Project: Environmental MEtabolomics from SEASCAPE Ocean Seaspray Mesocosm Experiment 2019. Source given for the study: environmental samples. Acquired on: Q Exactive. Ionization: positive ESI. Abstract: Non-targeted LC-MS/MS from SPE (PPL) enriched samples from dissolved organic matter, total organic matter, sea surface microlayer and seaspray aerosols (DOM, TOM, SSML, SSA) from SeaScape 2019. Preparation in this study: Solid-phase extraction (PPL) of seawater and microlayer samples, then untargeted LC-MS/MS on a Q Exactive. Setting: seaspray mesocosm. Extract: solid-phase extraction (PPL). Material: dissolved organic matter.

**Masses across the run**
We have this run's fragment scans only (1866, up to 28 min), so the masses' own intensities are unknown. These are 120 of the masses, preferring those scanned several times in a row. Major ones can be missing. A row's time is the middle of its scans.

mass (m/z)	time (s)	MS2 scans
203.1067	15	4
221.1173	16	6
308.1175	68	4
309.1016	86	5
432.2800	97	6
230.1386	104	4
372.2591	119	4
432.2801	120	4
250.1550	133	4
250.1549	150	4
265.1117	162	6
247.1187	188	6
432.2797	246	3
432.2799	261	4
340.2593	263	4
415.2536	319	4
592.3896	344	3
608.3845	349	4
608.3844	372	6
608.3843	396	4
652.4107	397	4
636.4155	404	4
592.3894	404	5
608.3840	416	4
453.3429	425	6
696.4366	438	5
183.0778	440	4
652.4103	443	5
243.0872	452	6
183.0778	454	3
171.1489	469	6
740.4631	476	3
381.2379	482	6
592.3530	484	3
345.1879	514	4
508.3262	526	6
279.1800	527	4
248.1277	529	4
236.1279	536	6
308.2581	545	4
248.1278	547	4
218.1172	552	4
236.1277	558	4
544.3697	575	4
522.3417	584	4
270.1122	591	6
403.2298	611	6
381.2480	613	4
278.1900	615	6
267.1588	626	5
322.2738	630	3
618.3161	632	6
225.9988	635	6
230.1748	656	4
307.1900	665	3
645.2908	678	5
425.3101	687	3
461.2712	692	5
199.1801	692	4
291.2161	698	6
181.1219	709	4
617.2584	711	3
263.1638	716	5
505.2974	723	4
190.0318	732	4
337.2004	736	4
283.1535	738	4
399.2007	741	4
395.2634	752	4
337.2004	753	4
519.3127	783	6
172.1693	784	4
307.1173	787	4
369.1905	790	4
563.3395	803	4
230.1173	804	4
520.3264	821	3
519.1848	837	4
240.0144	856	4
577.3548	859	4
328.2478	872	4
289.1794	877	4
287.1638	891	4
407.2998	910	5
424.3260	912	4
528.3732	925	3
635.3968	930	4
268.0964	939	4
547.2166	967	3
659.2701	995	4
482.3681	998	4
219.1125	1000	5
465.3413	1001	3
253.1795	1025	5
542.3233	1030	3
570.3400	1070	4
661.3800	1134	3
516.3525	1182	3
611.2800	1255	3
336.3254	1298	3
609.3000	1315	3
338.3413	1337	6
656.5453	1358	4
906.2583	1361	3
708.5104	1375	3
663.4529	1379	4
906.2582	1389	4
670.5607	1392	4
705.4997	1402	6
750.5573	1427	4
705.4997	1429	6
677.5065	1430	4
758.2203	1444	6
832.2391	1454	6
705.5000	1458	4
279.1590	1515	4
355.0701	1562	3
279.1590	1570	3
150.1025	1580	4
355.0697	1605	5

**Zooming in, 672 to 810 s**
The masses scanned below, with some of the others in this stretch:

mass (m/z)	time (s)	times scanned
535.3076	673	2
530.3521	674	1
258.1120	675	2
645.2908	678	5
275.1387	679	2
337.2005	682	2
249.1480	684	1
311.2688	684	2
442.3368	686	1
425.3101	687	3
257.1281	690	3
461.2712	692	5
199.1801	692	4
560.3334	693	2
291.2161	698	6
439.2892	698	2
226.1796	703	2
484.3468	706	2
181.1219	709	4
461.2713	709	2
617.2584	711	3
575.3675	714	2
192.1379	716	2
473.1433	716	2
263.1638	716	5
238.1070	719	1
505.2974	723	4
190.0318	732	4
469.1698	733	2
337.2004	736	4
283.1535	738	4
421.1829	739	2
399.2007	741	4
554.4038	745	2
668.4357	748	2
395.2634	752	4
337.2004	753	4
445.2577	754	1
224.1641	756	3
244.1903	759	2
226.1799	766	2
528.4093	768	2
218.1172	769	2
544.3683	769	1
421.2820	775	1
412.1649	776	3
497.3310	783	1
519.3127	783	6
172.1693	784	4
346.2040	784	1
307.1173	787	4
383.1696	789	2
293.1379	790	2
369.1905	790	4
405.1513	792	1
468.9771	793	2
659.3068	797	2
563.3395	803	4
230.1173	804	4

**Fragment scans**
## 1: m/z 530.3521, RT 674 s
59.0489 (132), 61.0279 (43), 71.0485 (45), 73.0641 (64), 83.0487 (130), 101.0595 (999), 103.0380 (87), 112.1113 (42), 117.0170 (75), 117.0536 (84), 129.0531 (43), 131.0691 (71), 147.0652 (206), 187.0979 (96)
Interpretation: Ion C24H52NO11+, likely [M+NH4]+ of C24H48O11; structure open. Confidence 0.92.
Fragment ions:
- 59.0489 = C3H7O+
- 61.0279 = C2H5O2+
- 71.0485 = C4H7O+
- 73.0641 = C4H9O+
- 83.0487 = C5H7O+
- 101.0595 = C5H9O2+
- 103.0380 = C4H7O3+
- 117.0536 = C5H9O3+
- 131.0691 = C6H11O3+
- 147.0652 = C6H11O4+

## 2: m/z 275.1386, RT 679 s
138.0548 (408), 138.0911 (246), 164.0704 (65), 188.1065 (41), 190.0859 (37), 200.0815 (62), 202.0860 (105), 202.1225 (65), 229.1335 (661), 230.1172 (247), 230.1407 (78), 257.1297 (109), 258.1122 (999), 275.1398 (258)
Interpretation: The ion is C15H19N2O3+. Confidence 0.98.
Fragment ions:
- 138.0548 = C7H8NO2+
- 138.0911 = C8H12NO+
- 164.0704 = C9H10NO2+
- 188.1065 = C12H14NO+ (loss of C3H5NO2)
- 202.0860 = C12H12NO2+ (loss of C3H7NO)
- 202.1225 = C13H16NO+ (loss of C2H3NO2)
- 229.1335 = C14H17N2O+ (loss of CH2O2)
- 230.1172 = C14H16NO2+ (loss of CH3NO)
- 258.1122 = C15H16NO3+ (loss of NH3)
- 275.1398 = C15H19N2O3+ (precursor)

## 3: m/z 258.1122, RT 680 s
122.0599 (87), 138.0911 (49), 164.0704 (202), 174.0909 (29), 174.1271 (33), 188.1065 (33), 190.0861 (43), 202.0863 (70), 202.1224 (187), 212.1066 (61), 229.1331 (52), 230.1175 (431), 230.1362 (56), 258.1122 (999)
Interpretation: The ion is C15H16NO3+. Confidence 0.99.
Fragment ions:
- 122.0599 = C7H8NO+
- 138.0911 = C8H12NO+
- 164.0704 = C9H10NO2+ (loss of C6H6O)
- 174.0909 = C11H12NO+ (loss of C4H4O2)
- 174.1271 = C12H16N+ (loss of C3O3)
- 188.1065 = C12H14NO+ (loss of C3H2O2)
- 190.0861 = C11H12NO2+ (loss of C4H4O)
- 202.0863 = C12H12NO2+ (loss of C3H4O)
- 202.1224 = C13H16NO+ (loss of C2O2)
- 212.1066 = C14H14NO+ (loss of CH2O2)
- 230.1175 = C14H16NO2+ (loss of CO)
- 258.1122 = C15H16NO3+ (precursor)

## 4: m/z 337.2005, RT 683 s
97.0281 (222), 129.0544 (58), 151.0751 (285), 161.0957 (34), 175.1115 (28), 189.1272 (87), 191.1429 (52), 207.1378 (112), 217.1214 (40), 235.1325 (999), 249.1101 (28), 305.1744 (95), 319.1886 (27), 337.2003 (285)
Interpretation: The ion is C19H29O5+. Confidence 1.00.
Fragment ions:
- 97.0281 = C5H5O2+
- 129.0544 = C6H9O3+
- 151.0751 = C9H11O2+
- 189.1272 = C13H17O+
- 191.1429 = C13H19O+
- 207.1378 = C13H19O2+
- 235.1325 = C14H19O3+
- 305.1744 = C18H25O4+ (loss of CH4O)
- 337.2003 = C19H29O5+ (precursor)

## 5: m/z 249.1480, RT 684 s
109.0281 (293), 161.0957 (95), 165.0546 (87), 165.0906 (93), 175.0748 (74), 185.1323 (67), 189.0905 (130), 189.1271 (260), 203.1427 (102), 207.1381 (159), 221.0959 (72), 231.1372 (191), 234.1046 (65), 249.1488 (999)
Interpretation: The ion is C15H21O3+. Confidence 1.00.
Fragment ions:
- 109.0281 = C6H5O2+
- 161.0957 = C11H13O+ (loss of C4H8O2)
- 165.0546 = C9H9O3+ (loss of C6H12)
- 165.0906 = C10H13O2+ (loss of C5H8O)
- 175.0748 = C11H11O2+ (loss of C4H10O)
- 185.1323 = C14H17+ (loss of CH2O2 + H2O)
- 189.0905 = C12H13O2+ (loss of C3H8O)
- 189.1271 = C13H17O+ (loss of C2H4O2)
- 203.1427 = C14H19O+ (loss of CH2O2)
- 207.1381 = C13H19O2+ (loss of C2H2O)
- 231.1372 = C15H19O2+ (loss of H2O)
- 249.1488 = C15H21O3+ (precursor)

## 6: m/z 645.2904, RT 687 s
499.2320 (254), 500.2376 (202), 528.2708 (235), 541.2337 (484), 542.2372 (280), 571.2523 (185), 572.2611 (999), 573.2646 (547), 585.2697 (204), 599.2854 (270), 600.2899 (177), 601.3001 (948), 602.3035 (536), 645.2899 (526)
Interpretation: Ion C35H41N4O8+, likely [M+H]+ of C35H40N4O8; structure open. Confidence 0.91. Class: Tetrapyrroles and derivatives.
Fragment ions:
- 500.2376 = C26H34N3O7+
- 541.2337 = C32H33N2O6+
- 542.2372 = C27H34N4O8+•
- 571.2523 = C32H35N4O6+ (loss of C3H6O2)
- 585.2697 = C33H37N4O6+ (loss of C2H4O2)
- 599.2854 = C34H39N4O6+ (loss of CH2O2)
- 601.3001 = C34H41N4O6+ (loss of CO2)
- 645.2899 = C35H41N4O8+ (precursor)

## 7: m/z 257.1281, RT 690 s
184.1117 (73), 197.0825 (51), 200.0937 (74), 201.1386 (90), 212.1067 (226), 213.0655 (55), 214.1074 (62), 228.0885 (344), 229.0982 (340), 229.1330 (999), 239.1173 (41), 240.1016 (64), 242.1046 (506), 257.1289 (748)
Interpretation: The ion is C15H17N2O2+. Confidence 1.00.
Fragment ions:
- 184.1117 = C13H14N+ (loss of C2H3NO2)
- 201.1386 = C13H17N2+ (loss of C2O2)
- 212.1067 = C14H14NO+ (loss of CH3NO)
- 213.0655 = C12H9N2O2+ (loss of C3H8)
- 228.0885 = C13H12N2O2+•
- 229.1330 = C14H17N2O+ (loss of CO)
- 239.1173 = C15H15N2O+ (loss of H2O)
- 240.1016 = C15H14NO2+ (loss of NH3)
- 242.1046 = C14H14N2O2+•
- 257.1289 = C15H17N2O2+ (precursor)

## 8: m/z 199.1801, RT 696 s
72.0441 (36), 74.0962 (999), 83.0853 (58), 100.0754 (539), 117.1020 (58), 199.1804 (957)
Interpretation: Ion C11H23N2O+, likely [M+H]+ of C11H22N2O; structure open. Confidence 0.95. Class: Organic carbonic acids and derivatives.
Structure candidates for C11H22N2O [M+H]+, most likely first:
- 20% 3-cyclohexyl-1,1-diethylurea, CCN(CC)C(=O)NC1CCCCC1
- 80% something else
Fragment ions:
- 74.0962 = C4H12N+
- 83.0853 = C6H11+
- 100.0754 = C5H10NO+ (loss of C6H13N)
- 117.1020 = C5H13N2O+ (loss of C6H10)
- 199.1804 = C11H23N2O+ (precursor)

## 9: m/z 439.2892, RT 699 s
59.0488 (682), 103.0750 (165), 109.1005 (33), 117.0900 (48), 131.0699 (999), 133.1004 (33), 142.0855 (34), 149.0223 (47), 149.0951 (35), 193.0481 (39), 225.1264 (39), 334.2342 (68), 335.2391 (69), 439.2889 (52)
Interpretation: Ion C21H43O9+, likely [M+H]+ of C21H42O9; structure open. Confidence 0.96. Class: Organooxygen compounds.
Structure candidates for C21H42O9 [M+H]+, most likely first:
- 17% CC(O)COC(C)COC(C)COC(C)COC(C)COC(C)COC(C)C(=O)O (in silico)
- 8% CC(O)COC(C)COC(C)COC(C)COC(C)COC(C)COCCC(=O)O
- 75% something else
Fragment ions:
- 59.0488 = C3H7O+
- 103.0750 = C5H11O2+
- 117.0900 = C6H13O2+
- 131.0699 = C6H11O3+
- 149.0223 = C8H5O3+
- 439.2889 = C21H43O9+ (precursor)

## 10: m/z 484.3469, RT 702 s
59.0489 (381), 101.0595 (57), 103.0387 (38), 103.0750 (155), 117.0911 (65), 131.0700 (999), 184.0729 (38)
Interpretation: Ion C23H50NO9+, likely [M+NH4]+ of C23H46O9; structure open. Confidence 0.92.
Fragment ions:
- 59.0489 = C3H7O+
- 101.0595 = C5H9O2+
- 103.0750 = C5H11O2+
- 117.0911 = C6H13O2+
- 131.0700 = C6H11O3+

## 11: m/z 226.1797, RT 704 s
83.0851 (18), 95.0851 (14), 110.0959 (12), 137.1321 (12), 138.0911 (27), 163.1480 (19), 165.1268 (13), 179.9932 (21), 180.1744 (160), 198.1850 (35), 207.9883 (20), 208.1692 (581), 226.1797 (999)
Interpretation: The ion is C13H24NO2+. Confidence 0.99.
Fragment ions:
- 138.0911 = C8H12NO+ (loss of C5H12O)
- 180.1744 = C12H22N+ (loss of CH2O2)
- 198.1850 = C12H24NO+ (loss of CO)
- 208.1692 = C13H22NO+ (loss of H2O)
- 226.1797 = C13H24NO2+ (precursor)

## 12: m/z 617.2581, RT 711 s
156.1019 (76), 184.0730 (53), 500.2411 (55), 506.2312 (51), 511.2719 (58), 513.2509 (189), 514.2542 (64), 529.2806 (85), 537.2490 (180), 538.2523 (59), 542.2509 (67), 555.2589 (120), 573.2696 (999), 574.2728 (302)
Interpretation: Ion C33H37N4O8+, likely [M+H]+ of C33H36N4O8; structure open. Confidence 0.96.
Fragment ions:
- 156.1019 = C8H14NO2+
- 500.2411 = C31H34NO5+
- 513.2509 = C32H35NO5+•
- 529.2806 = C31H37N4O4+ (loss of C2O4)
- 537.2490 = C32H33N4O4+ (loss of CH4O4)
- 555.2589 = C32H35N4O5+ (loss of CH2O3)
- 573.2696 = C32H37N4O6+ (loss of CO2)

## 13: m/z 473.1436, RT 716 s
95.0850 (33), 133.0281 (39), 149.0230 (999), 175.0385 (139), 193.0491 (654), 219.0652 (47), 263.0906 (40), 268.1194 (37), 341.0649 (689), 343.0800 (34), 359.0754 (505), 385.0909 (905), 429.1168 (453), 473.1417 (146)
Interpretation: The ion is C24H25O10+. Confidence 0.96. Class: Carboxylic acids and derivatives.
Fragment ions:
- 149.0230 = C8H5O3+
- 175.0385 = C10H7O3+
- 193.0491 = C10H9O4+
- 219.0652 = C12H11O4+
- 263.0906 = C14H15O5+
- 341.0649 = C18H13O7+
- 359.0754 = C18H15O8+
- 385.0909 = C20H17O8+ (loss of C4H8O2)
- 429.1168 = C22H21O9+ (loss of C2H4O)
- 473.1417 = C24H25O10+ (precursor)

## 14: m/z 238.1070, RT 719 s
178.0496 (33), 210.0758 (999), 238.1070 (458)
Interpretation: The ion is C12H16NO4+. Confidence 1.00.
Structure candidates for C12H15NO4 [M+H]+, most likely first:
- 21% 5-O-ethyl 3-O-methyl 2,6-dimethylpyridine-3,5-dicarboxylate, CCOC(=O)c1cc(C(=O)OC)c(C)nc1C
- 79% something else
Fragment ions:
- 210.0758 = C10H12NO4+ (loss of C2H4)
- 238.1070 = C12H16NO4+ (precursor)

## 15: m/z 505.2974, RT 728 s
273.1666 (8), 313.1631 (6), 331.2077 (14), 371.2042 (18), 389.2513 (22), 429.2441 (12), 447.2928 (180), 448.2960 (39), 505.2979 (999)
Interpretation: Ion C23H46NaO10+, likely [M+Na]+ of C23H46O10; structure open. Confidence 0.97.
Structure candidates for C23H46O10 [M+Na]+, most likely first:
- 12% CC(O)COC(C)COC(C)COC(C)COC(C)COC(C)COC(C)COCC(=O)O (in silico)
- 7% CC(CO)OCC(C)OCC(C)OCC(C)OCC(C)OCC(C)OCC(C)OCC(=O)O (in silico)
- 81% something else
Fragment ions:
- 273.1666 = C12H26NaO5+
- 331.2077 = C15H32NaO6+
- 371.2042 = C17H32NaO7+
- 429.2441 = C20H38NaO8+ (loss of C3H8O2)
- 447.2928 = C21H44NaO8+ (loss of C2H2O2)
- 505.2979 = C23H46NaO10+ (precursor)

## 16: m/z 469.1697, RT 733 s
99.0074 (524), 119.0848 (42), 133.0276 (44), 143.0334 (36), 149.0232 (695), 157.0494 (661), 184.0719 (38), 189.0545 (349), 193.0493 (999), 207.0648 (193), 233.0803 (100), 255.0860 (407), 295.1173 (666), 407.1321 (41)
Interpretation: The ion is C22H29O11+. Confidence 0.92.
Fragment ions:
- 99.0074 = C4H3O3+
- 119.0848 = C9H11+
- 133.0276 = C8H5O2+
- 149.0232 = C8H5O3+
- 157.0494 = C7H9O4+
- 189.0545 = C11H9O3+
- 193.0493 = C10H9O4+
- 207.0648 = C11H11O4+
- 233.0803 = C13H13O4+
- 255.0860 = C12H15O6+
- 295.1173 = C15H19O6+
- 407.1321 = C20H23O9+ (loss of C2H6O2)

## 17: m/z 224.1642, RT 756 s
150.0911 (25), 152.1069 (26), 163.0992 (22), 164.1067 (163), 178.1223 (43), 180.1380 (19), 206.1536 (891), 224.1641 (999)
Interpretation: Ion C13H22NO2+, likely [M+H]+ of C13H21NO2; structure open. Confidence 0.86.
Fragment ions:
- 164.1067 = C10H14NO+ (loss of C3H8O)
- 178.1223 = C11H16NO+ (loss of C2H6O)
- 206.1536 = C13H20NO+ (loss of H2O)
- 224.1641 = C13H22NO2+ (precursor)

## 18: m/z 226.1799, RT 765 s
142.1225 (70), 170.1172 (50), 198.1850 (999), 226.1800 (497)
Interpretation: Tentatively 5-(dibutylamino)-5-oxopentanoic acid, CCCCN(CCCC)C(=O)CCCC(=O)O or a related isomer (C13H25NO3, [M+H-H2O]+). Confidence 0.52. Class: Fatty Acyls.
Structure candidates for C13H25NO3 [M+H-H2O]+, most likely first:
- 36% 5-(dibutylamino)-5-oxopentanoic acid, CCCCN(CCCC)C(=O)CCCC(=O)O
- 6% 5-[bis(2-methylpropyl)amino]-5-oxopentanoic acid, CC(C)CN(CC(C)C)C(=O)CCCC(=O)O
- 58% something else
Fragment ions:
- 142.1225 = C8H16NO+ (loss of C5H8O)
- 170.1172 = C9H16NO2+ (loss of C4H8)
- 198.1850 = C12H24NO+ (loss of CO)
- 226.1800 = C13H24NO2+ (precursor)

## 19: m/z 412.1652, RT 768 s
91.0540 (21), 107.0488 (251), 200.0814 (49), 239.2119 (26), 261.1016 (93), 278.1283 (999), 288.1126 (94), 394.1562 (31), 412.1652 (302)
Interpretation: [M+H]+ of Coelenteramide (C25H21N3O3); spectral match. OC(Cc1ccc(O)cc1)=Nc1ncc(-c2ccc(O)cc2)nc1Cc1ccccc1.
Fragment ions:
- 91.0540 = C7H7+ benzyl/tropylium
- 107.0488 = C7H7O+ hydroxybenzyl
- 200.0814 = C11H10N3O+
- 261.1016 = C17H13N2O+
- 278.1283 = C17H16N3O+
- 288.1126 = C18H14N3O+
- 412.1652 = C25H22N3O3+ (precursor)

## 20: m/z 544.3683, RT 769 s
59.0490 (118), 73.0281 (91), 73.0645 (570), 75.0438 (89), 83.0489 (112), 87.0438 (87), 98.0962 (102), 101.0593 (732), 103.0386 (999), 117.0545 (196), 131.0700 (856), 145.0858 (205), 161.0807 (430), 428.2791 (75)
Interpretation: Ion formula probably C25H54NO11+. Confidence 0.51.
Fragment ions:
- 59.0490 = C3H7O+
- 73.0281 = C3H5O2+
- 73.0645 = C4H9O+
- 75.0438 = C3H7O2+
- 83.0489 = C5H7O+
- 87.0438 = C4H7O2+
- 101.0593 = C5H9O2+
- 103.0386 = C4H7O3+
- 117.0545 = C5H9O3+
- 131.0700 = C6H11O3+
- 145.0858 = C7H13O3+
- 161.0807 = C7H13O4+

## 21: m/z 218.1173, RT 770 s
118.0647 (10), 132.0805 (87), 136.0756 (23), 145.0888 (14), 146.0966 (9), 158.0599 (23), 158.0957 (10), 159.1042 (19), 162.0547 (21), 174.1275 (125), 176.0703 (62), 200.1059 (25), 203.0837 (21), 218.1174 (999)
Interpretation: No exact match. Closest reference: 2,3,4,9-tetrahydro-1H-carbazole-6-carboxylic acid, O=C(O)c1ccc2[nH]c3c(c2c1)CCCC3 ([M+H]+ 216.1019), shifted by +2.0157 (+H2). 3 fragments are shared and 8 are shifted. So [M+H]+ of C13H15NO2. Treat the relationship as a lead only.
Fragment ions:
- 118.0647 = C8H8N+
- 132.0805 = C9H10N+ (loss of C4H6O2)
- 145.0888 = C10H11N+•
- 146.0966 = C10H12N+ (loss of C3H4O2)
- 158.0957 = C11H12N+ (loss of C2H4O2)
- 159.1042 = C11H13N+•
- 174.1275 = C12H16N+ (loss of CO2)
- 176.0703 = C10H10NO2+ (loss of C3H6)
- 200.1059 = C13H14NO+ (loss of H2O)
- 218.1174 = C13H16NO2+ (precursor)

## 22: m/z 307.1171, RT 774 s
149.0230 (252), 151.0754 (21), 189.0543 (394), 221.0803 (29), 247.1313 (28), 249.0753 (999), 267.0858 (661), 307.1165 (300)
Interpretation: Ion formula probably C16H19O6+. Confidence 0.72.
Fragment ions:
- 149.0230 = C8H5O3+
- 189.0543 = C11H9O3+
- 249.0753 = C13H13O5+ (loss of C3H6O)
- 267.0858 = C13H15O6+ (loss of C3H4)
- 307.1165 = C16H19O6+ (precursor)

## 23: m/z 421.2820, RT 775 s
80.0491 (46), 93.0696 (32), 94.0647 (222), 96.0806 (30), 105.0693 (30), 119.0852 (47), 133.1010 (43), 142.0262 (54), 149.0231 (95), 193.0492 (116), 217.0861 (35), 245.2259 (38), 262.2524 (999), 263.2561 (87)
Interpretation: Ion C20H42N2O5P+, likely [M+H]+ of C20H41N2O5P; structure open. Confidence 0.95.
Structure candidates for C20H41N2O5P [M+H]+, most likely first:
- 16% CCCCCCCCCC=CCCC=CC(O)C(N)COP(=O)(O)OCCN (in silico)
- 84% something else
Fragment ions:
- 80.0491 = C5H6N+
- 94.0647 = C6H8N+
- 119.0852 = C9H11+
- 133.1010 = C10H13+
- 142.0262 = C2H9NO4P+
- 262.2524 = C18H32N+

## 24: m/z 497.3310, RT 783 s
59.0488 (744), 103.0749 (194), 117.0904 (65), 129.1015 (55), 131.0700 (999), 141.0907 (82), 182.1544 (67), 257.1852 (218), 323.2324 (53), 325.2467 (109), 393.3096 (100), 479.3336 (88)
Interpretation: Ion formula probably C24H49O10+. Confidence 0.68.
Structure candidates for C24H48O10 [M+H]+, most likely first:
- 15% CC(O)COC(C)COC(C)COC(C)COC(C)COC(C)COC(C)COCCC(=O)O
- 6% CC(O)COC(C)COC(C)COC(C)COC(C)COC(C)COC(C)COC(C)C(=O)O (in silico)
- 5% CC(O)COC(C)COC(C)COC(C)C(=O)OC(C)COC(C)COC(C)COC(C)CO
- 74% something else
Fragment ions:
- 59.0488 = C3H7O+
- 103.0749 = C5H11O2+
- 117.0904 = C6H13O2+
- 131.0700 = C6H11O3+
- 141.0907 = C8H13O2+

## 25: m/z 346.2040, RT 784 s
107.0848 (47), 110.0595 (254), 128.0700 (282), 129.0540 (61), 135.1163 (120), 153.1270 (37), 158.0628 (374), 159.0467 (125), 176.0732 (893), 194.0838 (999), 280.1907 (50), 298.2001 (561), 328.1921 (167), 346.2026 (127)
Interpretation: Ion formula probably C17H32NO4S+. Confidence 0.87.
Fragment ions:
- 107.0848 = C8H11+
- 110.0595 = C6H8NO+
- 128.0700 = C6H10NO2+
- 129.0540 = C6H9O3+
- 135.1163 = C10H15+
- 158.0628 = C7H12NOS+
- 159.0467 = C7H11O2S+
- 176.0732 = C7H14NO2S+
- 194.0838 = C7H16NO3S+
- 280.1907 = C16H26NO3+
- 298.2001 = C16H28NO4+ (loss of CH4S)
- 346.2026 = C17H32NO4S+ (precursor)

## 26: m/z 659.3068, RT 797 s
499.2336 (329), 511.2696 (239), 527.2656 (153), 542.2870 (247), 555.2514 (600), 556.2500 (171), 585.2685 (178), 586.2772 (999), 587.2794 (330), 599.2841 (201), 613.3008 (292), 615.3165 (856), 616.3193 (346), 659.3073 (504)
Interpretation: Ion C36H43N4O8+, likely [M+H]+ of C36H42N4O8; structure open. Confidence 0.93. Class: Tetrapyrroles and derivatives.
Fragment ions:
- 499.2336 = C29H31N4O4+
- 556.2500 = C28H36N4O8+•
- 585.2685 = C33H37N4O6+ (loss of C3H6O2)
- 599.2841 = C34H39N4O6+ (loss of C2H4O2)
- 613.3008 = C35H41N4O6+ (loss of CH2O2)
- 615.3165 = C35H43N4O6+ (loss of CO2)
- 659.3073 = C36H43N4O8+ (precursor)

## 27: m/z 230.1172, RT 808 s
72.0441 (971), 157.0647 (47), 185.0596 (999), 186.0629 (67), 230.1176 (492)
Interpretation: Ion C14H16NO2+, likely [M+H]+ of C14H15NO2; structure open. Confidence 1.00.
Structure candidates for C14H15NO2 [M+H]+, most likely first:
- 15% Cc1oc(-c2ccccc2)cc1C(=O)N(C)C (in silico)
- 85% something else
Fragment ions:
- 72.0441 = C3H6NO+
- 157.0647 = C11H9O+ (loss of C3H7NO)
- 185.0596 = C12H9O2+ (loss of C2H7N)
- 230.1176 = C14H16NO2+ (precursor)

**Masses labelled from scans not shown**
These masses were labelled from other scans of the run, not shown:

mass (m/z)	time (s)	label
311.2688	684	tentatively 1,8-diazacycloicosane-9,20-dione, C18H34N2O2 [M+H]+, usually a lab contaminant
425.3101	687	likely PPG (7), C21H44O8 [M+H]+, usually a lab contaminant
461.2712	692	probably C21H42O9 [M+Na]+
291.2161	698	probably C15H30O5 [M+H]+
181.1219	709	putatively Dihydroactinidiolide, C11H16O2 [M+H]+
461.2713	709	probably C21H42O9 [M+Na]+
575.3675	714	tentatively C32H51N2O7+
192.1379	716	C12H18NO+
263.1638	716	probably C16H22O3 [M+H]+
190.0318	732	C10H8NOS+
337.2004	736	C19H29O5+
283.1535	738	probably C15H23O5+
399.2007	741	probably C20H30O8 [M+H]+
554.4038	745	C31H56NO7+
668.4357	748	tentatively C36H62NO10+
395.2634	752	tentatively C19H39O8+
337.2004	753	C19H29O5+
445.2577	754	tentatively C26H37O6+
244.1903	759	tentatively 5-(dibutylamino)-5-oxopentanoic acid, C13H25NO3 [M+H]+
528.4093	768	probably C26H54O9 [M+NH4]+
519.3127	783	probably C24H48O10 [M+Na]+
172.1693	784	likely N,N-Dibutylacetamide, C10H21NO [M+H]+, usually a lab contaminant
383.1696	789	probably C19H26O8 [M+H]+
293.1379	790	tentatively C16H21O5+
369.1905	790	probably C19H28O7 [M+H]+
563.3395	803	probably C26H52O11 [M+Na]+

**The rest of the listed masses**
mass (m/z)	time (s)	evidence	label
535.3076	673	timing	probably [M+Na]+ of the molecule that gives 530.3521 (C24H48O11)
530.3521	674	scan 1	probably C24H48O11 [M+NH4]+
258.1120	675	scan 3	C15H16NO3+
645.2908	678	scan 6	probably C35H40N4O8 [M+H]+
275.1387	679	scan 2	C15H19N2O3+
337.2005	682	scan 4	C19H29O5+
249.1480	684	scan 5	C15H21O3+
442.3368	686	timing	probably [M+NH4]+ of the molecule that gives 425.3101 (likely PPG (7)), usually a lab contaminant
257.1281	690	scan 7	C15H17N2O2+
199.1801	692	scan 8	probably C11H22N2O [M+H]+
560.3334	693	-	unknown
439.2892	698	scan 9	probably C21H42O9 [M+H]+
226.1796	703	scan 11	C13H24NO2+
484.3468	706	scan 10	probably C23H46O9 [M+NH4]+
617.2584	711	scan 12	probably C33H36N4O8 [M+H]+
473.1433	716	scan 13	C24H25O10+
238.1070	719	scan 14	C12H16NO4+
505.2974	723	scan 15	probably C23H46O10 [M+Na]+
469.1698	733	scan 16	C22H29O11+
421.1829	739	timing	probably [M+Na]+ of the molecule that gives 399.2007 (C20H30O8)
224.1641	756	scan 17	probably C13H21NO2 [M+H]+
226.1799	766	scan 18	tentatively 5-(dibutylamino)-5-oxopentanoic acid or an isomer, C13H25NO3 [M+H-H2O]+
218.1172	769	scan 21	probably C13H15NO2 [M+H]+
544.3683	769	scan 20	tentatively C25H54NO11+
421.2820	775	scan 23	probably C20H41N2O5P [M+H]+
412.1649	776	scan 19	putatively Coelenteramide, C25H21N3O3 [M+H]+
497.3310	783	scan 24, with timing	probably [M+H]+ of the molecule that gives 519.3127 (C24H48O10)
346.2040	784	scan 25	tentatively C17H32NO4S+
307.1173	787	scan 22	tentatively C16H19O6+
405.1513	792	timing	probably [M+Na]+ of the molecule that gives 383.1696 (C19H26O8)
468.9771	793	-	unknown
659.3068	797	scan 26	probably C36H42N4O8 [M+H]+
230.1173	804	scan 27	probably C14H15NO2 [M+H]+

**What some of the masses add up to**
- At 674 s, 2 masses probably come from one molecule, C24H48O11: 530.3521 [M+NH4]+ and 535.3076 [M+Na]+.
- At 687 s, 2 masses probably come from one molecule, likely PPG (7) (C21H44O8), usually a lab contaminant: 425.3101 [M+H]+ and 442.3368 [M+NH4]+.
- At 741 s, 2 masses probably come from one molecule, C20H30O8: 399.2007 [M+H]+ and 421.1829 [M+Na]+.
- At 783 s, 2 masses probably come from one molecule, C24H48O10: 519.3127 [M+Na]+ and 497.3310 [M+H]+.
- At 789 s, 2 masses probably come from one molecule, C19H26O8: 383.1696 [M+H]+ and 405.1513 [M+Na]+.